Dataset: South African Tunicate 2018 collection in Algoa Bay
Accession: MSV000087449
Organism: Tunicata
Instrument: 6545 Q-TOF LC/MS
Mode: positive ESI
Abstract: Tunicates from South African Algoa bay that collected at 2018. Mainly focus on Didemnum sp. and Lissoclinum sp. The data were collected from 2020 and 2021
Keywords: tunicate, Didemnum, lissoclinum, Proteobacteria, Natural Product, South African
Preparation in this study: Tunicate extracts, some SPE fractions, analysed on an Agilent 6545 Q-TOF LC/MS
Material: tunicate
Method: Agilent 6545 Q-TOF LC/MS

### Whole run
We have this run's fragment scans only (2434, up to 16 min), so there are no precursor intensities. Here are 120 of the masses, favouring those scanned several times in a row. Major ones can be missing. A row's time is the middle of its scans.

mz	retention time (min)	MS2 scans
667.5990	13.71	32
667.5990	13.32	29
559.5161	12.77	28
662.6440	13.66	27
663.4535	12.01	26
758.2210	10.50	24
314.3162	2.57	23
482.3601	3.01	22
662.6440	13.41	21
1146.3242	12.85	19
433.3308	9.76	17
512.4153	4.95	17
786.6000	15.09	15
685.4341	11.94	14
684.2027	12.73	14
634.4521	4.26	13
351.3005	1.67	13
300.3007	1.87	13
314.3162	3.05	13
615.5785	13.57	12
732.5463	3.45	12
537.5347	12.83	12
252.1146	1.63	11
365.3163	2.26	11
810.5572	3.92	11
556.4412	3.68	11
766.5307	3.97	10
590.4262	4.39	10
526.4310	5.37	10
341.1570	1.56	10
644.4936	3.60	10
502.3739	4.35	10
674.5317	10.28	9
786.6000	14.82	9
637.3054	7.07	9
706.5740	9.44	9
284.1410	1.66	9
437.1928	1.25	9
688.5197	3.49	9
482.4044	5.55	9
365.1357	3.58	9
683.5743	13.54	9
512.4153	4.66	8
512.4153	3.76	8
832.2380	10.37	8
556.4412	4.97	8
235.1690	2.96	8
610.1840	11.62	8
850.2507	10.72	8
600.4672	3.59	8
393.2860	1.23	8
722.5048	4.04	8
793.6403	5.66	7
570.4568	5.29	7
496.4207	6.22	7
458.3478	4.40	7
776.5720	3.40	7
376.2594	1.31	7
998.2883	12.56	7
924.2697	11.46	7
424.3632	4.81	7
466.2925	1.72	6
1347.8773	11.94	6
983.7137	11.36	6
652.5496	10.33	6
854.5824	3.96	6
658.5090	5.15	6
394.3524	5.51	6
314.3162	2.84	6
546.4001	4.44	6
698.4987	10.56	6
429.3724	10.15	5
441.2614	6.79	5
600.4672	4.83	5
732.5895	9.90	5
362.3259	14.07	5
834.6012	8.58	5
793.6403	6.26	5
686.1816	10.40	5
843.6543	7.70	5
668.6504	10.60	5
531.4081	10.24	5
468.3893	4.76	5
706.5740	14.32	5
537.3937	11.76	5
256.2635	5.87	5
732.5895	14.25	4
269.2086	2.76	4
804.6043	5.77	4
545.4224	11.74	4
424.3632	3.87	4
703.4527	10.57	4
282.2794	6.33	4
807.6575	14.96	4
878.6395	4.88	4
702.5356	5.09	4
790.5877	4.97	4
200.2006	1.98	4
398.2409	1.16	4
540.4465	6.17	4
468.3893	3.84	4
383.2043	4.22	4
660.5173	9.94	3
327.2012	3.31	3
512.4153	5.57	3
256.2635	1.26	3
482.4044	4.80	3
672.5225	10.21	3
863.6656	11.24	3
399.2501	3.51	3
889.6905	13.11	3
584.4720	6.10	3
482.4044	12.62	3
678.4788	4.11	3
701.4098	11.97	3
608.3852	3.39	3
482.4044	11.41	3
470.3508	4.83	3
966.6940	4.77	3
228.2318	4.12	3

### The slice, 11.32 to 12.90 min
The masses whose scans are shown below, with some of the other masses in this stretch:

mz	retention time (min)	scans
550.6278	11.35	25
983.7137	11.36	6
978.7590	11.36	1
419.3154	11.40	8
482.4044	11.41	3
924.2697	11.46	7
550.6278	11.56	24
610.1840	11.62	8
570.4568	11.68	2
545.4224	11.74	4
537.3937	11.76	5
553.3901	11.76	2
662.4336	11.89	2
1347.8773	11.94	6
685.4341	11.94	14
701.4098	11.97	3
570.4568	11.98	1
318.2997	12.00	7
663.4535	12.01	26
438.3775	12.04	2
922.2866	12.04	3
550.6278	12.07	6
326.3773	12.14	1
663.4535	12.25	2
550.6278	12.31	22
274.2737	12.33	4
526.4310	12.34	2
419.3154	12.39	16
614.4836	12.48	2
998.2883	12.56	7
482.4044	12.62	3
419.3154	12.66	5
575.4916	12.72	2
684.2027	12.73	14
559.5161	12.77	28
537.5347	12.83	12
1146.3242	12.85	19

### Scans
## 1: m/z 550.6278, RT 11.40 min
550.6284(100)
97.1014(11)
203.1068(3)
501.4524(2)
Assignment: The ion is C38H80N+. Estimated probability 1.00.

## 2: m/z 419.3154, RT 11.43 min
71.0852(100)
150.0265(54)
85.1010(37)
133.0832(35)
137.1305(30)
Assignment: The ion is C26H43O4+. Estimated probability 0.99.
Candidates for C26H42O4 [M+H]+, with the chance of each:
Dinonyl phthalate, CCCCCCCCCOC(=O)c1ccccc1C(=O)OCCCCCCCCC: 0.09
Diisononyl phthalate, CC(C)CCCCCCOC(=O)c1ccccc1C(=O)OCCCCCCC(C)C: 0.07
bis(2,2,5-trimethylhexyl) benzene-1,2-dicarboxylate, CC(C)CCC(C)(C)COC(=O)c1ccccc1C(=O)OCC(C)(C)CCC(C)C: 0.04
Bis(3,5,5-trimethylhexyl) phthalate, CC(CCOC(=O)c1ccccc1C(=O)OCCC(C)CC(C)(C)C)CC(C)(C)C: 0.04
other: 0.76

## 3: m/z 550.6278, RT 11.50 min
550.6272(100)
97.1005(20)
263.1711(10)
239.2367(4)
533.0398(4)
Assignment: The ion is C38H80N+. Estimated probability 0.92.

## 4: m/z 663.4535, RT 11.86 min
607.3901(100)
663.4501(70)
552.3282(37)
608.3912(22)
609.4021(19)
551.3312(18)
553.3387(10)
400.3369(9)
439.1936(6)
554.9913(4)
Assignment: Assigned ions: 607.3901 C38H56O4P+, 551.3312 C34H48O4P+. The ion is C42H64O4P+. Estimated probability 0.98.
Candidates for C42H63O4P [M+H]+, with the chance of each:
Tris(2,4-di-tert-butylphenyl)phosphate, CC(C)(C)c1ccc(OP(=O)(Oc2ccc(C(C)(C)C)cc2C(C)(C)C)Oc2ccc(C(C)(C)C)cc2C(C)(C)C)c(C(C)(C)C)c1: 0.17
other: 0.83

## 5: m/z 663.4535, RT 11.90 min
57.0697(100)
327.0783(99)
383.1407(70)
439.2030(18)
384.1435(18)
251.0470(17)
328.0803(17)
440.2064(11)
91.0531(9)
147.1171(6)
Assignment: Fragments: 439.2030 C26H32O4P+, 383.1407 C22H24O4P+, 327.0783 C18H16O4P+, 251.0470 C12H12O4P+, 147.1171 C11H15+, 57.0697 C4H9+. Likely formula C42H63O4P ([M+H]+, ion C42H64O4P+). Estimated probability 0.96. Likely class: Organic phosphoric acids and derivatives.
Candidates for C42H63O4P [M+H]+, with the chance of each:
Tris(2,4-di-tert-butylphenyl)phosphate, CC(C)(C)c1ccc(OP(=O)(Oc2ccc(C(C)(C)C)cc2C(C)(C)C)Oc2ccc(C(C)(C)C)cc2C(C)(C)C)c(C(C)(C)C)c1: 0.47
tris[2-(2,4,4-trimethylpentan-2-yl)phenyl] phosphate, CC(C)(C)CC(C)(C)c1ccccc1OP(=O)(Oc1ccccc1C(C)(C)CC(C)(C)C)Oc1ccccc1C(C)(C)CC(C)(C)C: 0.05
other: 0.48

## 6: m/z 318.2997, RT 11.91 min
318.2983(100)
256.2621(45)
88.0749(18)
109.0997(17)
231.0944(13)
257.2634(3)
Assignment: Assigned product ions: 256.2621 C16H34NO+, 88.0749 C4H10NO+. The ion is C18H40NO3+. Estimated probability 0.94.

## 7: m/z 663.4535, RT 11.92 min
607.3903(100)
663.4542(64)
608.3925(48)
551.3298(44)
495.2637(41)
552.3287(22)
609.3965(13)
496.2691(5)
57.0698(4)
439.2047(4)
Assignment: Peaks explained: 607.3903 C38H56O4P+, 551.3298 C34H48O4P+, 495.2637 C30H40O4P+, 439.2047 C26H32O4P+. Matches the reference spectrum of Tris(2,4-di-tert-butylphenyl)phosphate. Formula C42H63O4P, ion [M+H]+, structure c1cc(C(C)(C)C)cc(C(C)(C)C)c1OP(=O)(Oc1ccc(C(C)(C)C)cc1C(C)(C)C)Oc1ccc(C(C)(C)C)cc1C(C)(C)C. Stereochemistry is not determined. (Organic acids and derivatives > Organic phosphoric acids and derivatives)

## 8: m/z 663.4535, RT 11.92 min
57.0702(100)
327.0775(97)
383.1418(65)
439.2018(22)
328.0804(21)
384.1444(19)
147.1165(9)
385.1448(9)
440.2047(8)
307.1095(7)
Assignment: Fragment formulas: 327.0775 C18H16O4P+, 57.0702 C4H9+. Likely formula C42H63O4P ([M+H]+, ion C42H64O4P+). Estimated probability 0.96. Likely class: Organic phosphoric acids and derivatives.
Candidates for C42H63O4P [M+H]+, with the chance of each:
Tris(2,4-di-tert-butylphenyl)phosphate, CC(C)(C)c1ccc(OP(=O)(Oc2ccc(C(C)(C)C)cc2C(C)(C)C)Oc2ccc(C(C)(C)C)cc2C(C)(C)C)c(C(C)(C)C)c1: 0.47
tris[2-(2,4,4-trimethylpentan-2-yl)phenyl] phosphate, CC(C)(C)CC(C)(C)c1ccccc1OP(=O)(Oc1ccccc1C(C)(C)CC(C)(C)C)Oc1ccccc1C(C)(C)CC(C)(C)C: 0.05
other: 0.48

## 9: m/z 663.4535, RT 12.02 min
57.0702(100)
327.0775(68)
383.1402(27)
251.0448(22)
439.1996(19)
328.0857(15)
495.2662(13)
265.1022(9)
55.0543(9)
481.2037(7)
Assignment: Assigned product ions: 327.0775 C18H16O4P+, 57.0702 C4H9+. Likely formula C42H63O4P ([M+H]+, ion C42H64O4P+). Estimated probability 0.94. Likely class: Organic phosphoric acids and derivatives.
Candidates for C42H63O4P [M+H]+, with the chance of each:
Tris(2,4-di-tert-butylphenyl)phosphate, CC(C)(C)c1ccc(OP(=O)(Oc2ccc(C(C)(C)C)cc2C(C)(C)C)Oc2ccc(C(C)(C)C)cc2C(C)(C)C)c(C(C)(C)C)c1: 0.46
tris[2-(2,4,4-trimethylpentan-2-yl)phenyl] phosphate, CC(C)(C)CC(C)(C)c1ccccc1OP(=O)(Oc1ccccc1C(C)(C)CC(C)(C)C)Oc1ccccc1C(C)(C)CC(C)(C)C: 0.05
other: 0.49

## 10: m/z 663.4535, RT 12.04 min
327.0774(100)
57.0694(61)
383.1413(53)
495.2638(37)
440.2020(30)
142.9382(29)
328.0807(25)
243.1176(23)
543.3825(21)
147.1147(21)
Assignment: Peaks explained: 383.1413 C22H24O4P+, 327.0774 C18H16O4P+, 57.0694 C4H9+. Likely formula C42H63O4P ([M+H]+, ion C42H64O4P+). Estimated probability 0.92. Likely class: Organic phosphoric acids and derivatives.
Candidates for C42H63O4P [M+H]+, with the chance of each:
Tris(2,4-di-tert-butylphenyl)phosphate, CC(C)(C)c1ccc(OP(=O)(Oc2ccc(C(C)(C)C)cc2C(C)(C)C)Oc2ccc(C(C)(C)C)cc2C(C)(C)C)c(C(C)(C)C)c1: 0.27
tris[2-(2,4,4-trimethylpentan-2-yl)phenyl] phosphate, CC(C)(C)CC(C)(C)c1ccccc1OP(=O)(Oc1ccccc1C(C)(C)CC(C)(C)C)Oc1ccccc1C(C)(C)CC(C)(C)C: 0.05
tris[4-(2,4,4-trimethylpentan-2-yl)phenyl] phosphate, CC(C)(C)CC(C)(C)c1ccc(OP(=O)(Oc2ccc(C(C)(C)CC(C)(C)C)cc2)Oc2ccc(C(C)(C)CC(C)(C)C)cc2)cc1: 0.03
other: 0.65

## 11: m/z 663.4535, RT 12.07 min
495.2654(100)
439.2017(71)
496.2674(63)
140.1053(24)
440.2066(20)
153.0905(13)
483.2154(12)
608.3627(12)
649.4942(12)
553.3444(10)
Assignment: Fragment formulas: 553.3444 C34H50O4P+, 495.2654 C30H40O4P+, 439.2017 C26H32O4P+. Likely formula C42H63O4P ([M+H]+, ion C42H64O4P+). Estimated probability 0.98.
Candidates for C42H63O4P [M+H]+, with the chance of each:
Tris(2,4-di-tert-butylphenyl)phosphate, CC(C)(C)c1ccc(OP(=O)(Oc2ccc(C(C)(C)C)cc2C(C)(C)C)Oc2ccc(C(C)(C)C)cc2C(C)(C)C)c(C(C)(C)C)c1: 0.43
tris(2,6-ditert-butylphenyl) phosphate, CC(C)(C)c1cccc(C(C)(C)C)c1OP(=O)(Oc1c(C(C)(C)C)cccc1C(C)(C)C)Oc1c(C(C)(C)C)cccc1C(C)(C)C: 0.06
tris(2,5-ditert-butylphenyl) phosphate, CC(C)(C)c1ccc(C(C)(C)C)c(OP(=O)(Oc2cc(C(C)(C)C)ccc2C(C)(C)C)Oc2cc(C(C)(C)C)ccc2C(C)(C)C)c1: 0.05
other: 0.46

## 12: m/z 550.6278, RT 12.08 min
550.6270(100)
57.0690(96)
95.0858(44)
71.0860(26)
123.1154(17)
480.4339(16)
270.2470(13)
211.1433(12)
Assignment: The ion is C38H80N+. Estimated probability 0.98. Likely class: Organonitrogen compounds.

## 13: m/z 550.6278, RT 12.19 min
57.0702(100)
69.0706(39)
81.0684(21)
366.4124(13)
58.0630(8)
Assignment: Peaks explained: 69.0706 C5H9+, 57.0702 C4H9+. The ion is C38H80N+. Estimated probability 0.94.

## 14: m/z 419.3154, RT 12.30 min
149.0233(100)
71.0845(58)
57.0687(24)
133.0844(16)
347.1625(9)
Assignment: Peaks explained: 149.0233 C8H5O3+, 71.0845 C5H11+. The ion is C26H43O4+. Estimated probability 1.00.
Candidates for C26H42O4 [M+H]+, with the chance of each:
Diisononyl phthalate, CC(C)CCCCCCOC(=O)c1ccccc1C(=O)OCCCCCCC(C)C: 0.26
Octyl decyl phthalate, CCCCCCCCCCOC(=O)c1ccccc1C(=O)OCCCCCCCC: 0.05
bis(4,5-dimethylheptyl) benzene-1,2-dicarboxylate, CCC(C)C(C)CCCOC(=O)c1ccccc1C(=O)OCCCC(C)C(C)CC: 0.04
Dinonyl phthalate, CCCCCCCCCOC(=O)c1ccccc1C(=O)OCCCCCCCCC: 0.04
other: 0.61

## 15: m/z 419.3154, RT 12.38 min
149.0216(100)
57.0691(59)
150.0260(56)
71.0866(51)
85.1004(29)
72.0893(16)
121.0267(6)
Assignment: Fragment formulas: 85.1004 C6H13+, 57.0691 C4H9+. Diisononyl phthalate, C26H42O4, [M+H]+, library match (level 2). SMILES CC(C)CCCCCCOC(=O)c1ccccc1C(=O)OCCCCCCC(C)C Alternative with the same formula: Maxacalcitol (C=C1C(=CC=C2CCCC3(C)C2CCC3C(C)OCCC(C)(C)O)CC(O)CC1O).

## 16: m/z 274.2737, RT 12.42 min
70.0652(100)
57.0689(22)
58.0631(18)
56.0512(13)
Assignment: Fragment formulas: 70.0652 C4H8N+, 57.0689 C4H9+. Likely formula C16H35NO2 ([M+H]+, ion C16H36NO2+). Estimated probability 0.95. Likely class: Fatty Acyls.
Candidates, with the chance of each:
Lauryldiethanolamine, CCCCCCCCCCCCN(CCO)CCO as [M+H]+: 0.32
Ethyl myristate, CCCCCCCCCCCCCC(=O)OCC as [M+NH4]+: 0.20
Octyl octanoate, CCCCCCCCOC(=O)CCCCCCC as [M+NH4]+: 0.04
other: 0.44

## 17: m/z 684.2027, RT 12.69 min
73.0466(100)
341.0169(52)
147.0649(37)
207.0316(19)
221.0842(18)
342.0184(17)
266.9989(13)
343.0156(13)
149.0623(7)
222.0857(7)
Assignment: Reads as siloxane background ion. Estimated probability 0.95.

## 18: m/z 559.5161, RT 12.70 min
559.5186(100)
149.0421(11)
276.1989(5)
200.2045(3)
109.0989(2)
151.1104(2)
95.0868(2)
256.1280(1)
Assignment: Best ion formula, uncertain: C34H68N2NaO2+. This ion alone may not settle the call.

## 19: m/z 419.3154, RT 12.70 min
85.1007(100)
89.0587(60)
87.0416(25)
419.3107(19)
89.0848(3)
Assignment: Best ion formula, uncertain: C26H43O4+. Estimated probability 0.89.
Candidates for C26H42O4 [M+H]+, with the chance of each:
Diisononyl phthalate, CC(C)CCCCCCOC(=O)c1ccccc1C(=O)OCCCCCCC(C)C: 0.26
other: 0.74

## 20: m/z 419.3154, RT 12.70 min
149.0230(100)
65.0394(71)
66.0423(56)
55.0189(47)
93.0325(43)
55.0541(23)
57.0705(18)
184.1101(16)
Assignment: Peaks explained: 149.0230 C8H5O3+, 93.0325 C6H5O+, 65.0394 C5H5+. The ion is C26H43O4+. Estimated probability 0.97. Likely class: Benzene and substituted derivatives.

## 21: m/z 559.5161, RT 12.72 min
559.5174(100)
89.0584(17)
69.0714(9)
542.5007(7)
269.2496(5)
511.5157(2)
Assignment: Best ion formula, uncertain: C34H68N2NaO2+. This ion alone may not settle the call.

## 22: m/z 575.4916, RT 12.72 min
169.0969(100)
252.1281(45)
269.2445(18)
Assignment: Best ion formula, uncertain: C34H68KN2O2+. This ion alone may not settle the call.

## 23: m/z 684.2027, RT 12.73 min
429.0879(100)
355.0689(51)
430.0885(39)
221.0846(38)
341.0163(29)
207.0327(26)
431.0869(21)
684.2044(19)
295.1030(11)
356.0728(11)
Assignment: Reads as siloxane background ion. Estimated probability 0.95.

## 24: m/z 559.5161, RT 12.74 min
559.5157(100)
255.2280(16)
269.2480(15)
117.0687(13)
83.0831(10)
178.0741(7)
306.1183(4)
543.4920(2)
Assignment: The ion is C34H68N2NaO2+. This ion alone may not settle the call.

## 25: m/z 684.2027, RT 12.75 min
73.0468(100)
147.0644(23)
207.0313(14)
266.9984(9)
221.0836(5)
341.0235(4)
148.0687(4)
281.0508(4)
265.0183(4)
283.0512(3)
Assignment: Reads as siloxane background ion. Estimated probability 0.95.

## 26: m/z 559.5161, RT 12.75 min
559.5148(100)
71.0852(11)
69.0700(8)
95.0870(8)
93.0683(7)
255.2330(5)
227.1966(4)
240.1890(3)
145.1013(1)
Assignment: Best ion formula, uncertain: C34H68N2NaO2+. This ion alone may not settle the call. Estimated probability 0.73.

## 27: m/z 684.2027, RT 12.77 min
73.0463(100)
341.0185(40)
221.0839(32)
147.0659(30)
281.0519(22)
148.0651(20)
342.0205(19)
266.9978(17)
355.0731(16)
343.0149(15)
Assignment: Unknown.

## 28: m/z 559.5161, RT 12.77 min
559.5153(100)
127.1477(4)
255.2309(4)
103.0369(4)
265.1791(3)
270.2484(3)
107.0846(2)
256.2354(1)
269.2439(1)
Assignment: Best ion formula, uncertain: C34H68N2NaO2+. This ion alone may not settle the call.

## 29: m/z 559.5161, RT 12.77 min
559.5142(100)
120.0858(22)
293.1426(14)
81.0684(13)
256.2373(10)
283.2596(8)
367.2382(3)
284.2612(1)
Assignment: The ion is C34H68N2NaO2+. This ion alone may not settle the call.

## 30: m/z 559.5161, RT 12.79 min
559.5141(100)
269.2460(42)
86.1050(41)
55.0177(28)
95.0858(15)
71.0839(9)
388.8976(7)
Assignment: Best ion formula, uncertain: C34H68N2NaO2+. This ion alone may not settle the call. Estimated probability 0.70.

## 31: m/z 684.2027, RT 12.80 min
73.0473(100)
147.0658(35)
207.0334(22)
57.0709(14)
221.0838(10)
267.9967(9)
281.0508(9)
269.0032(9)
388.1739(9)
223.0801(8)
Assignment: Reads as siloxane background ion. Estimated probability 0.95.

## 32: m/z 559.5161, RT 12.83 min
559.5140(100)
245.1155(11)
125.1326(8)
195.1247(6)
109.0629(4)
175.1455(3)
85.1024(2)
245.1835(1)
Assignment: The ion is C34H68N2NaO2+. This ion alone may not settle the call.

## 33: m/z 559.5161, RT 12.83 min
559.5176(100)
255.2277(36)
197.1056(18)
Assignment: The ion is C34H68N2NaO2+. This ion alone may not settle the call.

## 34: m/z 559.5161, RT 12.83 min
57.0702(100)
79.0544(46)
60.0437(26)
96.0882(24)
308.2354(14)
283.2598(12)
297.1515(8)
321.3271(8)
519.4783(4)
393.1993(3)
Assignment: Best ion formula, uncertain: C34H68N2NaO2+. This ion alone may not settle the call. Estimated probability 0.79.

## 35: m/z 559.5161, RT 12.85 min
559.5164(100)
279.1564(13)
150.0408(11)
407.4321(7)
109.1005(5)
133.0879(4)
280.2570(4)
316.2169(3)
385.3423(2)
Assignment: The ion is C34H68N2NaO2+. This ion alone may not settle the call.

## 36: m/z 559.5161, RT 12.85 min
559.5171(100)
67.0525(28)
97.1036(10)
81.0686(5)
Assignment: [M+Na]+ of C34H68N2O2; a weak lead is N-[2-(hexadecanoylamino)ethyl]hexadecanamide, CCCCCCCCCCCCCCCC(=O)NCCNC(=O)CCCCCCCCCCCCCCC or something close to it. This ion alone may not settle the call. Estimated probability 0.52.

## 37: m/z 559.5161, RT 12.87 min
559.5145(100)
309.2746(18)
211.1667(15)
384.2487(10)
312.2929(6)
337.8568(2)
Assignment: Likely formula C34H68N2O2 ([M+Na]+, ion C34H68N2NaO2+). This ion alone may not settle the call. Estimated probability 0.93.

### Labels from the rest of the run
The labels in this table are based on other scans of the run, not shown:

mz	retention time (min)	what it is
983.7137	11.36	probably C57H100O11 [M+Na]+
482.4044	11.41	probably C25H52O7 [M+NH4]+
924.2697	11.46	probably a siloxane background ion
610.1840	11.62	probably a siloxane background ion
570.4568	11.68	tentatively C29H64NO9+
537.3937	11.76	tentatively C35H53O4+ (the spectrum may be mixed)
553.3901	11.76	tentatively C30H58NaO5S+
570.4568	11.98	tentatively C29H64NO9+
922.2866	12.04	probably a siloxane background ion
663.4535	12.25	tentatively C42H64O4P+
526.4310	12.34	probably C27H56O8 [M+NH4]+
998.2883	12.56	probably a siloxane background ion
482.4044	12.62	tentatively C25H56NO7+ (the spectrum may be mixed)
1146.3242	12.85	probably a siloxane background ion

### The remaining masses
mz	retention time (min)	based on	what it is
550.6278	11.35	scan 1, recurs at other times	C38H80N+ (perhaps background, or a peak's tail)
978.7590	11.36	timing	probably [M+NH4]+ of the molecule that gives 983.7137 (C57H100O11)
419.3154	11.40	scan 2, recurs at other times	C26H43O4+ (perhaps background, or a peak's tail)
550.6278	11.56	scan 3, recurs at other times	C38H80N+ (perhaps background, or a peak's tail)
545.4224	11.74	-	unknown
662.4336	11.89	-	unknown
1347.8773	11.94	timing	probably [2M+Na]+ of the molecule that gives 663.4535 (putatively Tris(2,4-di-tert-butylphenyl)phosphate), usually a lab contaminant
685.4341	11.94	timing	probably [M+Na]+ of the molecule that gives 663.4535 (putatively Tris(2,4-di-tert-butylphenyl)phosphate), usually a lab contaminant
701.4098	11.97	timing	probably [M+K]+ of the molecule that gives 663.4535 (putatively Tris(2,4-di-tert-butylphenyl)phosphate), usually a lab contaminant
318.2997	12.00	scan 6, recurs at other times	C18H40NO3+ (perhaps background, or a peak's tail)
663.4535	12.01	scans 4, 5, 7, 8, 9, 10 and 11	putatively Tris(2,4-di-tert-butylphenyl)phosphate, C42H63O4P [M+H]+, usually a lab contaminant
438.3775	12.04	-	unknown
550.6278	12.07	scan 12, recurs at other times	C38H80N+ (perhaps background, or a peak's tail)
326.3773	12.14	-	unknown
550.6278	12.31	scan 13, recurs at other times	C38H80N+ (perhaps background, or a peak's tail)
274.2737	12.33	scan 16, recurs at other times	probably C16H35NO2 [M+H]+ (perhaps background, or a peak's tail)
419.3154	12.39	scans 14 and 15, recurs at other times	putatively Diisononyl phthalate or an isomer, C26H42O4 [M+H]+, usually a lab contaminant (perhaps background, or a peak's tail)
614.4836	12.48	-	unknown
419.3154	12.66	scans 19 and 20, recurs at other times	tentatively C26H43O4+ (perhaps background, or a peak's tail)
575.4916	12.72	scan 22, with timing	probably [M+K]+ of the molecule that gives 559.5161 (tentatively N-[2-(hexadecanoylamino)ethyl]hexadecanamide or an isomer), usually a lab contaminant
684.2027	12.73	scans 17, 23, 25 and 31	probably a siloxane background ion
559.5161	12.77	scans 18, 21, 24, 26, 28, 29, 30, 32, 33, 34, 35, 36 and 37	tentatively N-[2-(hexadecanoylamino)ethyl]hexadecanamide or an isomer, C34H68N2O2 [M+Na]+, usually a lab contaminant
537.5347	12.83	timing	probably [M+H]+ of the molecule that gives 559.5161 (tentatively N-[2-(hexadecanoylamino)ethyl]hexadecanamide or an isomer), usually a lab contaminant

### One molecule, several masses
- At 11.36 min, 2 masses probably come from one molecule, C57H100O11: 983.7137 [M+Na]+ and 978.7590 [M+NH4]+.
- At 12.01 min, 4 masses probably come from one molecule, putatively Tris(2,4-di-tert-butylphenyl)phosphate (C42H63O4P), usually a lab contaminant: 663.4535 [M+H]+, 685.4341 [M+Na]+, 701.4098 [M+K]+ and 1347.8773 [2M+Na]+.
- At 12.77 min, 3 masses probably come from one molecule, tentatively N-[2-(hexadecanoylamino)ethyl]hexadecanamide or an isomer (C34H68N2O2), usually a lab contaminant: 559.5161 [M+Na]+, 537.5347 [M+H]+ and 575.4916 [M+K]+.